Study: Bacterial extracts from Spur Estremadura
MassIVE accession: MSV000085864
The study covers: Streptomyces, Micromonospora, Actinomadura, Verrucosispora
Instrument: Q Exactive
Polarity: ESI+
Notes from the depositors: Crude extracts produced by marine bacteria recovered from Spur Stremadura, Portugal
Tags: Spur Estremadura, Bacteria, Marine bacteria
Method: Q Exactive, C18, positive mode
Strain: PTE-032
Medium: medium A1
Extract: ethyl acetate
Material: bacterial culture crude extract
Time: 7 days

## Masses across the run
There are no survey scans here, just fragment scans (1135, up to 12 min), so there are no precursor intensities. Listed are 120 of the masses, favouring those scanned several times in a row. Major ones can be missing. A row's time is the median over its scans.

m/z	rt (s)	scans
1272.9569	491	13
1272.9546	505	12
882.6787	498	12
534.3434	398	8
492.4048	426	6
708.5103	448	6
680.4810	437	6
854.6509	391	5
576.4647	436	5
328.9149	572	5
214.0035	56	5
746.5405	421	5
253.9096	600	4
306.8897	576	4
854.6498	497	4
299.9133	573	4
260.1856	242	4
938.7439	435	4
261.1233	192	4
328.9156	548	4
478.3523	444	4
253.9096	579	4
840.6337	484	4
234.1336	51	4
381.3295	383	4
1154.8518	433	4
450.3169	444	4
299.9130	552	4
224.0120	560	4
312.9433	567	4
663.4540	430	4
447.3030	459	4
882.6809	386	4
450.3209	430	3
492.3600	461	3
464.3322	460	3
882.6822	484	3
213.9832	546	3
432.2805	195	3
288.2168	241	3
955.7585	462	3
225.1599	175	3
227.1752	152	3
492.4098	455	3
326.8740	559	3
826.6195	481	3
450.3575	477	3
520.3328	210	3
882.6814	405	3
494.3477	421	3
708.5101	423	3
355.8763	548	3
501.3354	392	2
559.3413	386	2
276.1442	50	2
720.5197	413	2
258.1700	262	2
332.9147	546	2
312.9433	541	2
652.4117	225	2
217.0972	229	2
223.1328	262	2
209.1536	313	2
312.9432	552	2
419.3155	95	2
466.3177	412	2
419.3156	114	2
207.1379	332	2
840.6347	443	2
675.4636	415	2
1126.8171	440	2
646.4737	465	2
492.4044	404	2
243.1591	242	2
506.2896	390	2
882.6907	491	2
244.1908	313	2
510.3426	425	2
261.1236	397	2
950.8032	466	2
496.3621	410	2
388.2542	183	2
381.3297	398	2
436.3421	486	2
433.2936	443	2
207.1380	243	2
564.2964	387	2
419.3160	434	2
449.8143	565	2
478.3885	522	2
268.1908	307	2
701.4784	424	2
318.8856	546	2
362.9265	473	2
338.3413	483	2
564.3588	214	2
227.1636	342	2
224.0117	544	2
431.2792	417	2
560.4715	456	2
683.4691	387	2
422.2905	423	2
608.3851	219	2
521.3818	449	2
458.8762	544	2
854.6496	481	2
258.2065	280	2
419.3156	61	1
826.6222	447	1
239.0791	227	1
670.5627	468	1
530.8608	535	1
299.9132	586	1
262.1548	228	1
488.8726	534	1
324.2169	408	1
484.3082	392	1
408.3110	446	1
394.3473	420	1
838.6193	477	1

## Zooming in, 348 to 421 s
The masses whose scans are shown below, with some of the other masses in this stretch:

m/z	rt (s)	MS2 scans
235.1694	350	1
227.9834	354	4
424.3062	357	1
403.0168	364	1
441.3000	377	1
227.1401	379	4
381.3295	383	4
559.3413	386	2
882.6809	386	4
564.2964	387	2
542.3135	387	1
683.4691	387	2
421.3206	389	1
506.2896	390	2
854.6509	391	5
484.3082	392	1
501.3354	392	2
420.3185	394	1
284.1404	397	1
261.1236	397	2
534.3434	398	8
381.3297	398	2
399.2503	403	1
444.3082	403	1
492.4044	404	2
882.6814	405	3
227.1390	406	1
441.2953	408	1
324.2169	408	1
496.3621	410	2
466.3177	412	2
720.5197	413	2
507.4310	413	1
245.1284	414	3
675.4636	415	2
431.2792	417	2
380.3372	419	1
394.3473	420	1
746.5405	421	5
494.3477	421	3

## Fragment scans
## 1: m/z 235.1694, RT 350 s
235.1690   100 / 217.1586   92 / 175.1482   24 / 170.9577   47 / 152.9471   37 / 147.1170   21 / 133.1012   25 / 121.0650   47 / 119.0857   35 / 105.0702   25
Ion formula C15H23O2+; adduct and structure open. Confidence 1.00.

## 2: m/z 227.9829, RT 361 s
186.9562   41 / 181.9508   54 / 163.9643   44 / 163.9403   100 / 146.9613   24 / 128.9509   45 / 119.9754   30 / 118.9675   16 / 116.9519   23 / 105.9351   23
Reads as inorganic or metal-containing ion. Confidence 0.80.

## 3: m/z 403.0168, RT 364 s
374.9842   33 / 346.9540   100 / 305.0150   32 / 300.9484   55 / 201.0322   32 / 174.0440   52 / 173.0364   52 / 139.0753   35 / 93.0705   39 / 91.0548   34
Losses from the precursor: C4H8 to 346.9540. By mass alone: 93.0705 C7H9+, 91.0548 C7H7+.

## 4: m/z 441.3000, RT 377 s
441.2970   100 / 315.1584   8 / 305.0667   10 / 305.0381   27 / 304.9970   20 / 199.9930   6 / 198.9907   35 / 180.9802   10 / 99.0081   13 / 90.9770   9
Ion formula probably C26H42NaO4+. This scan alone may not settle the call.

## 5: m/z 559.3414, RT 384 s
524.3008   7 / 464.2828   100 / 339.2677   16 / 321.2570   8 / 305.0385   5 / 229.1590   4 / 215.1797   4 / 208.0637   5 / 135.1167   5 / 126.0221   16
[M+NH4]+ of C28H47NO7S; a weak lead is CC(=O)OC1CCC2(C)C(C1)CC(O)C1C2CCC2(C)C(C(C)CCC(=O)NCCS(=O)(=O)O)CCC12 or something close to it. Confidence 0.51.
Structure candidates for C28H47NO7S [M+NH4]+, most likely first:
  CC(=O)OC1CCC2(C)C(C1)CC(O)C1C2CCC2(C)C(C(C)CCC(=O)NCCS(=O)(=O)O)CCC12 0.25
  CC(=O)OC1CCC2(C)C(CCC3C2CC(O)C2(C)C(C(C)CCC(=O)NCCS(=O)(=O)O)CCC32)C1 (in silico) 0.07
  none of these 0.68

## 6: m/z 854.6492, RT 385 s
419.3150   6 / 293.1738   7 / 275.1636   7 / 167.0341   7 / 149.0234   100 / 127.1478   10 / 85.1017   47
[2M+NH4]+ of C26H42O4; a weak lead is Diisononyl phthalate, CC(C)CCCCCCOC(=O)c1ccccc1C(=O)OCCCCCCC(C)C or something close to it. Confidence 0.56. Likely class: Benzene and substituted derivatives. Another ion of the same compound would help confirm this.

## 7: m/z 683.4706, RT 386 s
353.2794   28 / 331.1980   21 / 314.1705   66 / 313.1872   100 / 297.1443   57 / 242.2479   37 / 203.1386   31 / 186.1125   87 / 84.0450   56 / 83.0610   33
Ion formula probably C34H63N6O8+. Confidence 0.61.

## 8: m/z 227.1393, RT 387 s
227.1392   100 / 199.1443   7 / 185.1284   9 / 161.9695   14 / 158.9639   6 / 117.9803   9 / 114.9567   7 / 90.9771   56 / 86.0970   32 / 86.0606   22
Losses from the precursor: CO to 199.1443, C2H2O to 185.1284. Ion formula C11H19N2O3+; adduct and structure open.

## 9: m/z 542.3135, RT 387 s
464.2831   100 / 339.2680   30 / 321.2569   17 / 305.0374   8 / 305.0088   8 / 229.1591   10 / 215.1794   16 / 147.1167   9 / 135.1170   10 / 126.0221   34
Elutes with scan 5, and together they fit one molecule, C28H47NO7S, as [M+NH4]+ there and [M+H]+ here. So this ion is probably C28H48NO7S+.
Structure candidates for C28H47NO7S [M+H]+, most likely first:
  CC(=O)OC1CCC2(C)C(C1)CC(O)C1C2CCC2(C)C(C(C)CCC(=O)NCCS(=O)(=O)O)CCC12 0.26
  CC(=O)OC1CCC2(C)C(CCC3C2CC(O)C2(C)C(C(C)CCC(=O)NCCS(=O)(=O)O)CCC32)C1 (in silico) 0.09
  CC(CCC(=O)NCCS(=O)(=O)O)C1CCC23C(C)OC4CC5CC(O)CCC5(C)C(CC(O)C12C)C43 0.04
  none of these 0.61

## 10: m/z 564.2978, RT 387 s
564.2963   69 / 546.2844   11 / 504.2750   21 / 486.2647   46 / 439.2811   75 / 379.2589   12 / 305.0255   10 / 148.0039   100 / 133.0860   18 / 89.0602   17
Comes out with scan 5, and together they fit one molecule, C28H47NO7S, as [M+NH4]+ there and [M+Na]+ here. That would make the ion C28H47NNaO7S+.
Structure candidates for C28H47NO7S [M+Na]+, most likely first:
  CC(=O)OC1CCC2(C)C(C1)CC(O)C1C2CCC2(C)C(C(C)CCC(=O)NCCS(=O)(=O)O)CCC12 0.24
  CC(=O)OC1CCC2(C)C(CCC3C2CC(O)C2(C)C(C(C)CCC(=O)NCCS(=O)(=O)O)CCC32)C1 (in silico) 0.11
  none of these 0.65

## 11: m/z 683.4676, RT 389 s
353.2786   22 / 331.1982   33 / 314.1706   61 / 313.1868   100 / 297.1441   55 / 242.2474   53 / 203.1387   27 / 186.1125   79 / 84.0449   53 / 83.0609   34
Ion formula probably C34H63N6O8+. Confidence 0.61.

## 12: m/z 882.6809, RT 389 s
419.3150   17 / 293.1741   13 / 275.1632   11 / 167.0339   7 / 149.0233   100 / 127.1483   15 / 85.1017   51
By mass alone: 127.1483 C9H19+, 85.1017 C6H13+.

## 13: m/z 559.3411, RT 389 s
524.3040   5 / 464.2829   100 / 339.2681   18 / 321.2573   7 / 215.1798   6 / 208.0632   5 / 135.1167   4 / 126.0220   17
[M+NH4]+ of C28H47NO7S; a weak lead is CC(=O)OC1CCC2(C)C(C1)CC(O)C1C2CCC2(C)C(C(C)CCC(=O)NCCS(=O)(=O)O)CCC12 or something close to it. Confidence 0.51.
Structure candidates for C28H47NO7S [M+NH4]+, most likely first:
  CC(=O)OC1CCC2(C)C(C1)CC(O)C1C2CCC2(C)C(C(C)CCC(=O)NCCS(=O)(=O)O)CCC12 0.25
  CC(=O)OC1CCC2(C)C(CCC3C2CC(O)C2(C)C(C(C)CCC(=O)NCCS(=O)(=O)O)CCC32)C1 (in silico) 0.07
  none of these 0.68

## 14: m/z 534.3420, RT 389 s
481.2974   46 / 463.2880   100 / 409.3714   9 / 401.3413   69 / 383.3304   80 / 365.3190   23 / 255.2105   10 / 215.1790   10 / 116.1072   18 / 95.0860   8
C27H52NO7S+; most likely C27H48O7S as [M+NH4]+. No structure assigned.

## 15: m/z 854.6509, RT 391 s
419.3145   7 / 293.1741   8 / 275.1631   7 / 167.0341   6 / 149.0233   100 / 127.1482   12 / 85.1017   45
C52H88NO8+; most likely C26H42O4 as [2M+NH4]+. No structure assigned. Another ion of the same compound would help confirm this. Confidence 0.83.

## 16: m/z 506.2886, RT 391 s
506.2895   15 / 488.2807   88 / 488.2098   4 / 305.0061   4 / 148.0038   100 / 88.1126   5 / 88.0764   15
Losses from the precursor: H2O to 488.2807. Likely Taurolithocholic acid, CC(CCC(=O)NCCS(=O)(=O)O)C1CCC2C3CCC4CC(O)CCC4(C)C3CCC12C or a close isomer (C26H45NO5S, [M+Na]+). Another ion of the same compound would help confirm this. Confidence 0.90.

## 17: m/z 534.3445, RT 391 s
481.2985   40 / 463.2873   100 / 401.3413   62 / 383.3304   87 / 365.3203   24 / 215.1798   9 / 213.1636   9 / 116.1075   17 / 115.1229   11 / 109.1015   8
C27H52NO7S+; most likely C27H48O7S as [M+NH4]+. No structure assigned.

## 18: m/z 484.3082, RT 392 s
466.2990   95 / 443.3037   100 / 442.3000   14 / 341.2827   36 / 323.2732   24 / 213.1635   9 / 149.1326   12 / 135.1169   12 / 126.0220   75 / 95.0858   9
Appears at about the same time as scan 16, and the two masses fit one molecule, C26H45NO5S, as [M+Na]+ there and [M+H]+ here. That would make the ion C26H46NO5S+.

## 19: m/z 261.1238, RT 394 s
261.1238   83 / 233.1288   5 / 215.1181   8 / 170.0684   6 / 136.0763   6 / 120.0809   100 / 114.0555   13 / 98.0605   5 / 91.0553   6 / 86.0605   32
Likely cyclo(-L-Phe-D-6-Hyp), O=C1C(Cc2ccccc2)N=C(O)C2(O)CCCN12 or a close isomer (C14H16N2O3, [M+H]+). Confidence 0.71.

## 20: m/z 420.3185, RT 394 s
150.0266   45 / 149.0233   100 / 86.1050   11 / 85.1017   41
C26H43O4+; most likely C26H42O4 as [M+H]+. No structure assigned. The selected precursor is its M+1 isotope peak. Confidence 0.83.

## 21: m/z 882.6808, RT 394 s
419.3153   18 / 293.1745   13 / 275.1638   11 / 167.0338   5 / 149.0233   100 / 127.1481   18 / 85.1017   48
By mass alone: 127.1481 C9H19+, 85.1017 C6H13+.

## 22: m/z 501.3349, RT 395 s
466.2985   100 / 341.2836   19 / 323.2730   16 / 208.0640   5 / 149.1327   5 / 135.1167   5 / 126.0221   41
Elutes with scan 16, and the two masses fit one molecule, C26H45NO5S, as [M+Na]+ there and [M+NH4]+ here. Taurolithocholic acid, CC(CCC(=O)NCCS(=O)(=O)O)C1CCC2C3CCC4CC(O)CCC4(C)C3CCC12C or a close isomer (C26H45NO5S, [M+NH4]+). Confidence 0.94. Likely class: Steroids and steroid derivatives.
Structure candidates for C26H45NO5S [M+NH4]+, most likely first:
  Taurolithocholic acid, CC(CCC(=O)NCCS(=O)(=O)O)C1CCC2C3CCC4CC(O)CCC4(C)C3CCC12C 0.42
  CC(CCC(=O)NCCS(=O)(=O)O)C1CCC2C3CCC4CC(O)CCC4(C)C3CC(C)C12 0.03
  none of these 0.55

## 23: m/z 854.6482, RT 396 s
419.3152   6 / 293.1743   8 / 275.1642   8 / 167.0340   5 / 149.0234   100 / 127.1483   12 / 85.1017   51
Ion formula probably C52H88NO8+. Another ion of the same compound would help confirm this. Confidence 0.73.

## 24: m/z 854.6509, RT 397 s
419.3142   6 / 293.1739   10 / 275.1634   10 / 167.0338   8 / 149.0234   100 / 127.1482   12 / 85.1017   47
C52H88NO8+; most likely C26H42O4 as [2M+NH4]+. No structure assigned. Another ion of the same compound would help confirm this. Confidence 0.83.

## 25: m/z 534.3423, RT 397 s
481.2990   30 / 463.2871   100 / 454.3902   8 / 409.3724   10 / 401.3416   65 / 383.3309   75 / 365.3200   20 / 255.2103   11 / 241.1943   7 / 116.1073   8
C27H52NO7S+; most likely C27H48O7S as [M+NH4]+. No structure assigned.

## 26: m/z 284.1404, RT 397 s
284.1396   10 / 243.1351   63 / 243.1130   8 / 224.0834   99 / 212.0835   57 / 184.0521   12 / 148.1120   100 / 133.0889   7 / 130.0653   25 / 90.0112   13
Ion formula probably C15H23ClNO2+. Confidence 0.64. Likely class: Benzene and substituted derivatives.
Structure candidates for C15H22ClNO2 [M+H]+, most likely first:
  CCc1cccc(C)c1N(COC(C)C)C(=O)CCl 0.26
  Metolachlor, CCc1cccc(C)c1N(C(=O)CCl)C(C)COC 0.09
  none of these 0.65

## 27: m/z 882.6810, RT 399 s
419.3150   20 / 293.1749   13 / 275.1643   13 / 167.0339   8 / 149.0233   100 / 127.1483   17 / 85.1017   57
By mass alone: 127.1483 C9H19+, 85.1017 C6H13+.

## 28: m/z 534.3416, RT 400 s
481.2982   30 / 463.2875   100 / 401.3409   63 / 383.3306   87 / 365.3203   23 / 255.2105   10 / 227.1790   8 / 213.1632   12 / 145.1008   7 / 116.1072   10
C27H52NO7S+; most likely C27H48O7S as [M+NH4]+. No structure assigned.

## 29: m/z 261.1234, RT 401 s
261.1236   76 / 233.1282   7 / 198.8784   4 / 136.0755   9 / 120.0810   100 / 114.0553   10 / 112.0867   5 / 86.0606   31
[M+H]+ of C14H16N2O3; a weak lead is cyclo(Phe-4-Hyp), O=C1C(Cc2ccccc2)N=C(O)C2CC(O)CN12 or something close to it. Confidence 0.59.
Structure candidates for C14H16N2O3 [M+H]+, most likely first:
  cyclo(Phe-4-Hyp), O=C1C(Cc2ccccc2)N=C(O)C2CC(O)CN12 0.36
  cyclo(-L-Phe-D-6-Hyp), O=C1C(Cc2ccccc2)N=C(O)C2(O)CCCN12 0.10
  none of these 0.54

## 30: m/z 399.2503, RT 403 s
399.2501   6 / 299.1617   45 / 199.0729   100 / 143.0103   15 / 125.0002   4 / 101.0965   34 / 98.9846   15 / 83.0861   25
Level 2: Tri(butoxyethyl)phosphate | C18H39O7P | [M+H]+ | C(C)CCOCCOP(=O)(OCCOCCCC)OCCOCCCC

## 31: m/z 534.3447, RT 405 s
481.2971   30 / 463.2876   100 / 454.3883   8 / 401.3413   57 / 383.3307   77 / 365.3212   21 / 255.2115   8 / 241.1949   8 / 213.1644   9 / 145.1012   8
C27H52NO7S+; most likely C27H48O7S as [M+NH4]+. No structure assigned.

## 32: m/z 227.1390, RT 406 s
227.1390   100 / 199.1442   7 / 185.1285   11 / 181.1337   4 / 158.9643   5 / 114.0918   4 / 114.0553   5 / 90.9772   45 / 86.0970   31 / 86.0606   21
Losses from the precursor: CO to 199.1442, C2H2O to 185.1285. Ion formula C11H19N2O3+; adduct and structure open. Confidence 0.98.

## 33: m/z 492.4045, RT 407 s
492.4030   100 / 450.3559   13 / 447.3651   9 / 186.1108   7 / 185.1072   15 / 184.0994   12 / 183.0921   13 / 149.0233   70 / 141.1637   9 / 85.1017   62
Ion formula probably C30H54NO4+. This scan alone may not settle the call. Confidence 0.75.

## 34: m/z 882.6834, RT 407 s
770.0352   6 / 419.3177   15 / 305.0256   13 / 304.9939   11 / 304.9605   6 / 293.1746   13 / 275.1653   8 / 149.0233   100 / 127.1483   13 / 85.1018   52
By mass alone: 127.1483 C9H19+, 85.1018 C6H13+.

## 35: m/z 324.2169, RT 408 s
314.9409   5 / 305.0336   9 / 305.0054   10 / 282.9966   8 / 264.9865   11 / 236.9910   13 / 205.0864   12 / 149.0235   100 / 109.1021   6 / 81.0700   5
Ion formula C18H30NO4+; adduct and structure open. Confidence 0.99.

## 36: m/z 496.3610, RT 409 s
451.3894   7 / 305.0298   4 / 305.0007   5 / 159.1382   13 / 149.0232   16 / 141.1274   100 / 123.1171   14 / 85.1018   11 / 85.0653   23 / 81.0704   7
Ion formula probably C28H50NO6+. Confidence 0.72.

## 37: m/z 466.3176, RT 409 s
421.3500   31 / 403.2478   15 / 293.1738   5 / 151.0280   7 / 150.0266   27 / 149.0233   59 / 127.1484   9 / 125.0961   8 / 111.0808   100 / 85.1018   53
Ion formula probably C26H44NO6+. Confidence 0.70.

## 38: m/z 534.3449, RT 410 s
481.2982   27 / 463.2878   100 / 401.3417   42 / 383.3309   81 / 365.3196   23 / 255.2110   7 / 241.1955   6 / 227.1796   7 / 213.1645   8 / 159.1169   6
C27H52NO7S+; most likely C27H48O7S as [M+NH4]+. No structure assigned.

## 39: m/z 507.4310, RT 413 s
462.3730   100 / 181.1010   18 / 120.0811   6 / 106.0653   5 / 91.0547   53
Losses from the precursor: C2H7N to 462.3730. Ion formula probably C34H55N2O+. Confidence 0.87.

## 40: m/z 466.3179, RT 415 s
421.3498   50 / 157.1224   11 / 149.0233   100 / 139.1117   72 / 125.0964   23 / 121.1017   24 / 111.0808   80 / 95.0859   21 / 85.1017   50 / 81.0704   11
Ion formula probably C26H44NO6+. Confidence 0.70.

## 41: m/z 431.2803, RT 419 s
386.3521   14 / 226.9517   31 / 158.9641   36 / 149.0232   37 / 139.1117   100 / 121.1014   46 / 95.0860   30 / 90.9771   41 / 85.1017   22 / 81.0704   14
By mass alone: 121.1014 C9H13+, 95.0860 C7H11+, 85.1017 C6H13+, 81.0704 C6H9+.

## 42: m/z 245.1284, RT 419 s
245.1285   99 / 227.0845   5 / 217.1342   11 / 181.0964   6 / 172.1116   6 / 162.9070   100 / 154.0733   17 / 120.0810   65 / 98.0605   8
Losses from the precursor: CO to 217.1342. C14H17N2O2+; most likely C14H16N2O2 as [M+H]+. No structure assigned.

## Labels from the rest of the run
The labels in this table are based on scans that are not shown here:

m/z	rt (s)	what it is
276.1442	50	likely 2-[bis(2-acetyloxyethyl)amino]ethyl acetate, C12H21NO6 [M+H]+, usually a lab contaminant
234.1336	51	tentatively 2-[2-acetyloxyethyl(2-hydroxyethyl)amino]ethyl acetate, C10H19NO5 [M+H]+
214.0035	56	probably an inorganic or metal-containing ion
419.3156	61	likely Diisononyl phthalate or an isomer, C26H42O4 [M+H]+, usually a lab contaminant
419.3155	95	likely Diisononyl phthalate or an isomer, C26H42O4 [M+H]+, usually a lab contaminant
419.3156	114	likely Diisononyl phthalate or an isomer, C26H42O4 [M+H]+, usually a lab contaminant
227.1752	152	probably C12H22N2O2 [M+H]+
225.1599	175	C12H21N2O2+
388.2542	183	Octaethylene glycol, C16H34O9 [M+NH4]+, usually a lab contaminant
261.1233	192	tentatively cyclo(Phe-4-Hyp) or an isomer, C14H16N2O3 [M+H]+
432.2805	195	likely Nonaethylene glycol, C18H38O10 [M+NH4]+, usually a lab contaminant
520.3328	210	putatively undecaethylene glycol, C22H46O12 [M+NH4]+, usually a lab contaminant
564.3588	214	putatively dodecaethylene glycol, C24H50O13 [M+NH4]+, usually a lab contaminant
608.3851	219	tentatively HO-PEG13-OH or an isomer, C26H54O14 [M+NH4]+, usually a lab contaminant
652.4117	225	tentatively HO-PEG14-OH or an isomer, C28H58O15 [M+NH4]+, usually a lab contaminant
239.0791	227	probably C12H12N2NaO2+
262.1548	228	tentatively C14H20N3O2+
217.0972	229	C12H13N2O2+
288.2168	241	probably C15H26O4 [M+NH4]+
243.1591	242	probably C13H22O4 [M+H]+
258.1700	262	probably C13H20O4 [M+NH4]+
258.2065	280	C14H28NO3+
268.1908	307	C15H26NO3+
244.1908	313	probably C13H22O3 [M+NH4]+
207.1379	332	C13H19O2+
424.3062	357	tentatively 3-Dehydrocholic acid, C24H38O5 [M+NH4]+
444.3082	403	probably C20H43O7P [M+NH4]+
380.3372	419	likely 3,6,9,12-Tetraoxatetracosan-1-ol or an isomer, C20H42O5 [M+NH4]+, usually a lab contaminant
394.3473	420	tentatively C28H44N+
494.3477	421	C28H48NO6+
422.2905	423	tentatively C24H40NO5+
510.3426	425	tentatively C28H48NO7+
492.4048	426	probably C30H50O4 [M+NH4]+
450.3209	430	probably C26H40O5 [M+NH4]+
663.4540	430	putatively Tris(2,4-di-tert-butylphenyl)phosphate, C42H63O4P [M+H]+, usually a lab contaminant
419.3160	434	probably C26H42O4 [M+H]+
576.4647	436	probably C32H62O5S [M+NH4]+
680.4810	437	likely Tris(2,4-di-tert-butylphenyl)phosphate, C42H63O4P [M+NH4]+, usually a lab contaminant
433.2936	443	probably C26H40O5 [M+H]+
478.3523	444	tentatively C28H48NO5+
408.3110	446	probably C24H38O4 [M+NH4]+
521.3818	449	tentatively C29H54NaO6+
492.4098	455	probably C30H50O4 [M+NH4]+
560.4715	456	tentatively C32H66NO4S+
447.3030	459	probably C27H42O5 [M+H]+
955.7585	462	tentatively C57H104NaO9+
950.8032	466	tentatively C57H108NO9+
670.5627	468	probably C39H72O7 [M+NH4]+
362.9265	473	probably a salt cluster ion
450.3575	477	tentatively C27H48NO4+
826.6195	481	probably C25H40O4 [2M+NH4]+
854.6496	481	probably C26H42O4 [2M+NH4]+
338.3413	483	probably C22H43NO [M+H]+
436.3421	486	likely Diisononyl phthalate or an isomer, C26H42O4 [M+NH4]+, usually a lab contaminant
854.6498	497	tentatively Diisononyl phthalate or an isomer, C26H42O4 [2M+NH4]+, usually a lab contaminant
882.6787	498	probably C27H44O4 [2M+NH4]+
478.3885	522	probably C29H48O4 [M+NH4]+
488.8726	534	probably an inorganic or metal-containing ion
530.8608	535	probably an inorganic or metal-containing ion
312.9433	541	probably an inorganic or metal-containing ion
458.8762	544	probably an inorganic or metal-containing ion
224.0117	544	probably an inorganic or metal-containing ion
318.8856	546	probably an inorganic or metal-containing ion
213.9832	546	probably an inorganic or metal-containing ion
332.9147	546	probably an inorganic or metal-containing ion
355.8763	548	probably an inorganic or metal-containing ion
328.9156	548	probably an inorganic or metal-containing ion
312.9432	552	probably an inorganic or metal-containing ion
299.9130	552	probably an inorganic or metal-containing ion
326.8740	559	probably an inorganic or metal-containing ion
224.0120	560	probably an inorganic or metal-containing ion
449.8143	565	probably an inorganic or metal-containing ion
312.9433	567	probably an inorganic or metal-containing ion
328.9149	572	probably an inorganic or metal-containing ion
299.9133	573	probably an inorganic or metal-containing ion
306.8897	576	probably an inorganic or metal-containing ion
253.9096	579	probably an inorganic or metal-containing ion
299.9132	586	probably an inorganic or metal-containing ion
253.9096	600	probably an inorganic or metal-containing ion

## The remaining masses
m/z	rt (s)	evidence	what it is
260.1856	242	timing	probably [M+NH4]+ of the molecule that gives 243.1591 (C13H22O4)
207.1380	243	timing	probably [M+H-2H2O]+ of the molecule that gives 243.1591 (C13H22O4)
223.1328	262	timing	probably [M+H-H2O]+ of the molecule that gives 258.1700 (C13H20O4)
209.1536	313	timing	probably [M+H-H2O]+ of the molecule that gives 244.1908 (C13H22O3)
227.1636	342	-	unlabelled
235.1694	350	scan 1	C15H23O2+
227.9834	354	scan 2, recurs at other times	probably an inorganic or metal-containing ion (perhaps background, or a peak's tail)
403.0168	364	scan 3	unlabelled
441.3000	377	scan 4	tentatively C26H42NaO4+
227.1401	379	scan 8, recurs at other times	probably C11H19N2O3+ (perhaps background, or a peak's tail)
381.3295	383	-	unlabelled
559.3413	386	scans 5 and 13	tentatively CC(=O)OC1CCC2(C)C(C1)CC(O)C1C2CCC2(C)C(C(C)CCC(=O)NCCS(=O)(=O)O)CCC12 or an isomer, C28H47NO7S [M+NH4]+
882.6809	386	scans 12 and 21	unlabelled
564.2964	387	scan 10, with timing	probably [M+Na]+ of the molecule that gives 559.3413 (C28H47NO7S)
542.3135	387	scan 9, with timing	probably [M+H]+ of the molecule that gives 559.3413 (C28H47NO7S)
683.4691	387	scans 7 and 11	tentatively C34H63N6O8+
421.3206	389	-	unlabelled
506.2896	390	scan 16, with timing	probably [M+Na]+ of the molecule that gives 501.3354 (Taurolithocholic acid or an isomer)
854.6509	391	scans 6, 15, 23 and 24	tentatively Diisononyl phthalate or an isomer, C26H42O4 [2M+NH4]+, usually a lab contaminant
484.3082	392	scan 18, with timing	probably [M+H]+ of the molecule that gives 501.3354 (Taurolithocholic acid or an isomer)
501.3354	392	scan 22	Taurolithocholic acid or an isomer, C26H45NO5S [M+NH4]+
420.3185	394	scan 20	perhaps an isotope peak of C26H43O4+
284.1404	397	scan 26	tentatively C15H23ClNO2+
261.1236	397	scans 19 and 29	likely cyclo(-L-Phe-D-6-Hyp) or an isomer, C14H16N2O3 [M+H]+
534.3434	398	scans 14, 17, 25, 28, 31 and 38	probably C27H48O7S [M+NH4]+
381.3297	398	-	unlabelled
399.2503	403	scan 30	putatively Tri(butoxyethyl)phosphate, C18H39O7P [M+H]+, usually a lab contaminant
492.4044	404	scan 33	tentatively C30H54NO4+
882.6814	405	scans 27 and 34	unlabelled
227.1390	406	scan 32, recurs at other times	C11H19N2O3+ (perhaps background, or a peak's tail)
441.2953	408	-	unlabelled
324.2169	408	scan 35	C18H30NO4+
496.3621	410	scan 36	tentatively C28H50NO6+
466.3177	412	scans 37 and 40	tentatively C26H44NO6+
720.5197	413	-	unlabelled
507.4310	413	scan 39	tentatively C34H55N2O+
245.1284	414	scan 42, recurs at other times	probably C14H16N2O2 [M+H]+ (perhaps background, or a peak's tail)
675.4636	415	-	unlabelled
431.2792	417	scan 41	unlabelled
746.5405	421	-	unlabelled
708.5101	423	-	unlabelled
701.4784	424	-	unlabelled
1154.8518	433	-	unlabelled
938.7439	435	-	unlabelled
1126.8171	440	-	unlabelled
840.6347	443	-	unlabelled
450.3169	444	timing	probably [M+NH4]+ of the molecule that gives 433.2936 (C26H40O5)
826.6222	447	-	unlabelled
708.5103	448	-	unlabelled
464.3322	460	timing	probably [M+NH4]+ of the molecule that gives 447.3030 (C27H42O5)
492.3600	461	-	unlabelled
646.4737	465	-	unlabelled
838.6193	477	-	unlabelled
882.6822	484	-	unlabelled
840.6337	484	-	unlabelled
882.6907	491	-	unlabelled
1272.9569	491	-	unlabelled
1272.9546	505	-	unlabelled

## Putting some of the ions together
- At 242 s, 3 masses probably come from one molecule, C13H22O4: 243.1591 [M+H]+, 260.1856 [M+NH4]+ and 207.1380 [M+H-2H2O]+.
- At 262 s, 2 masses probably come from one molecule, C13H20O4: 258.1700 [M+NH4]+ and 223.1328 [M+H-H2O]+.
- At 313 s, 2 masses probably come from one molecule, C13H22O3: 244.1908 [M+NH4]+ and 209.1536 [M+H-H2O]+.
- At 386 s, 3 masses probably come from one molecule, tentatively CC(=O)OC1CCC2(C)C(C1)CC(O)C1C2CCC2(C)C(C(C)CCC(=O)NCCS(=O)(=O)O)CCC12 or an isomer (C28H47NO7S): 559.3413 [M+NH4]+, 542.3135 [M+H]+ and 564.2964 [M+Na]+.
- At 392 s, 3 masses probably come from one molecule, Taurolithocholic acid or an isomer (C26H45NO5S): 501.3354 [M+NH4]+, 484.3082 [M+H]+ and 506.2896 [M+Na]+.
- At 443 s, 2 masses probably come from one molecule, C26H40O5: 433.2936 [M+H]+ and 450.3169 [M+NH4]+.
- At 459 s, 2 masses probably come from one molecule, C27H42O5: 447.3030 [M+H]+ and 464.3322 [M+NH4]+.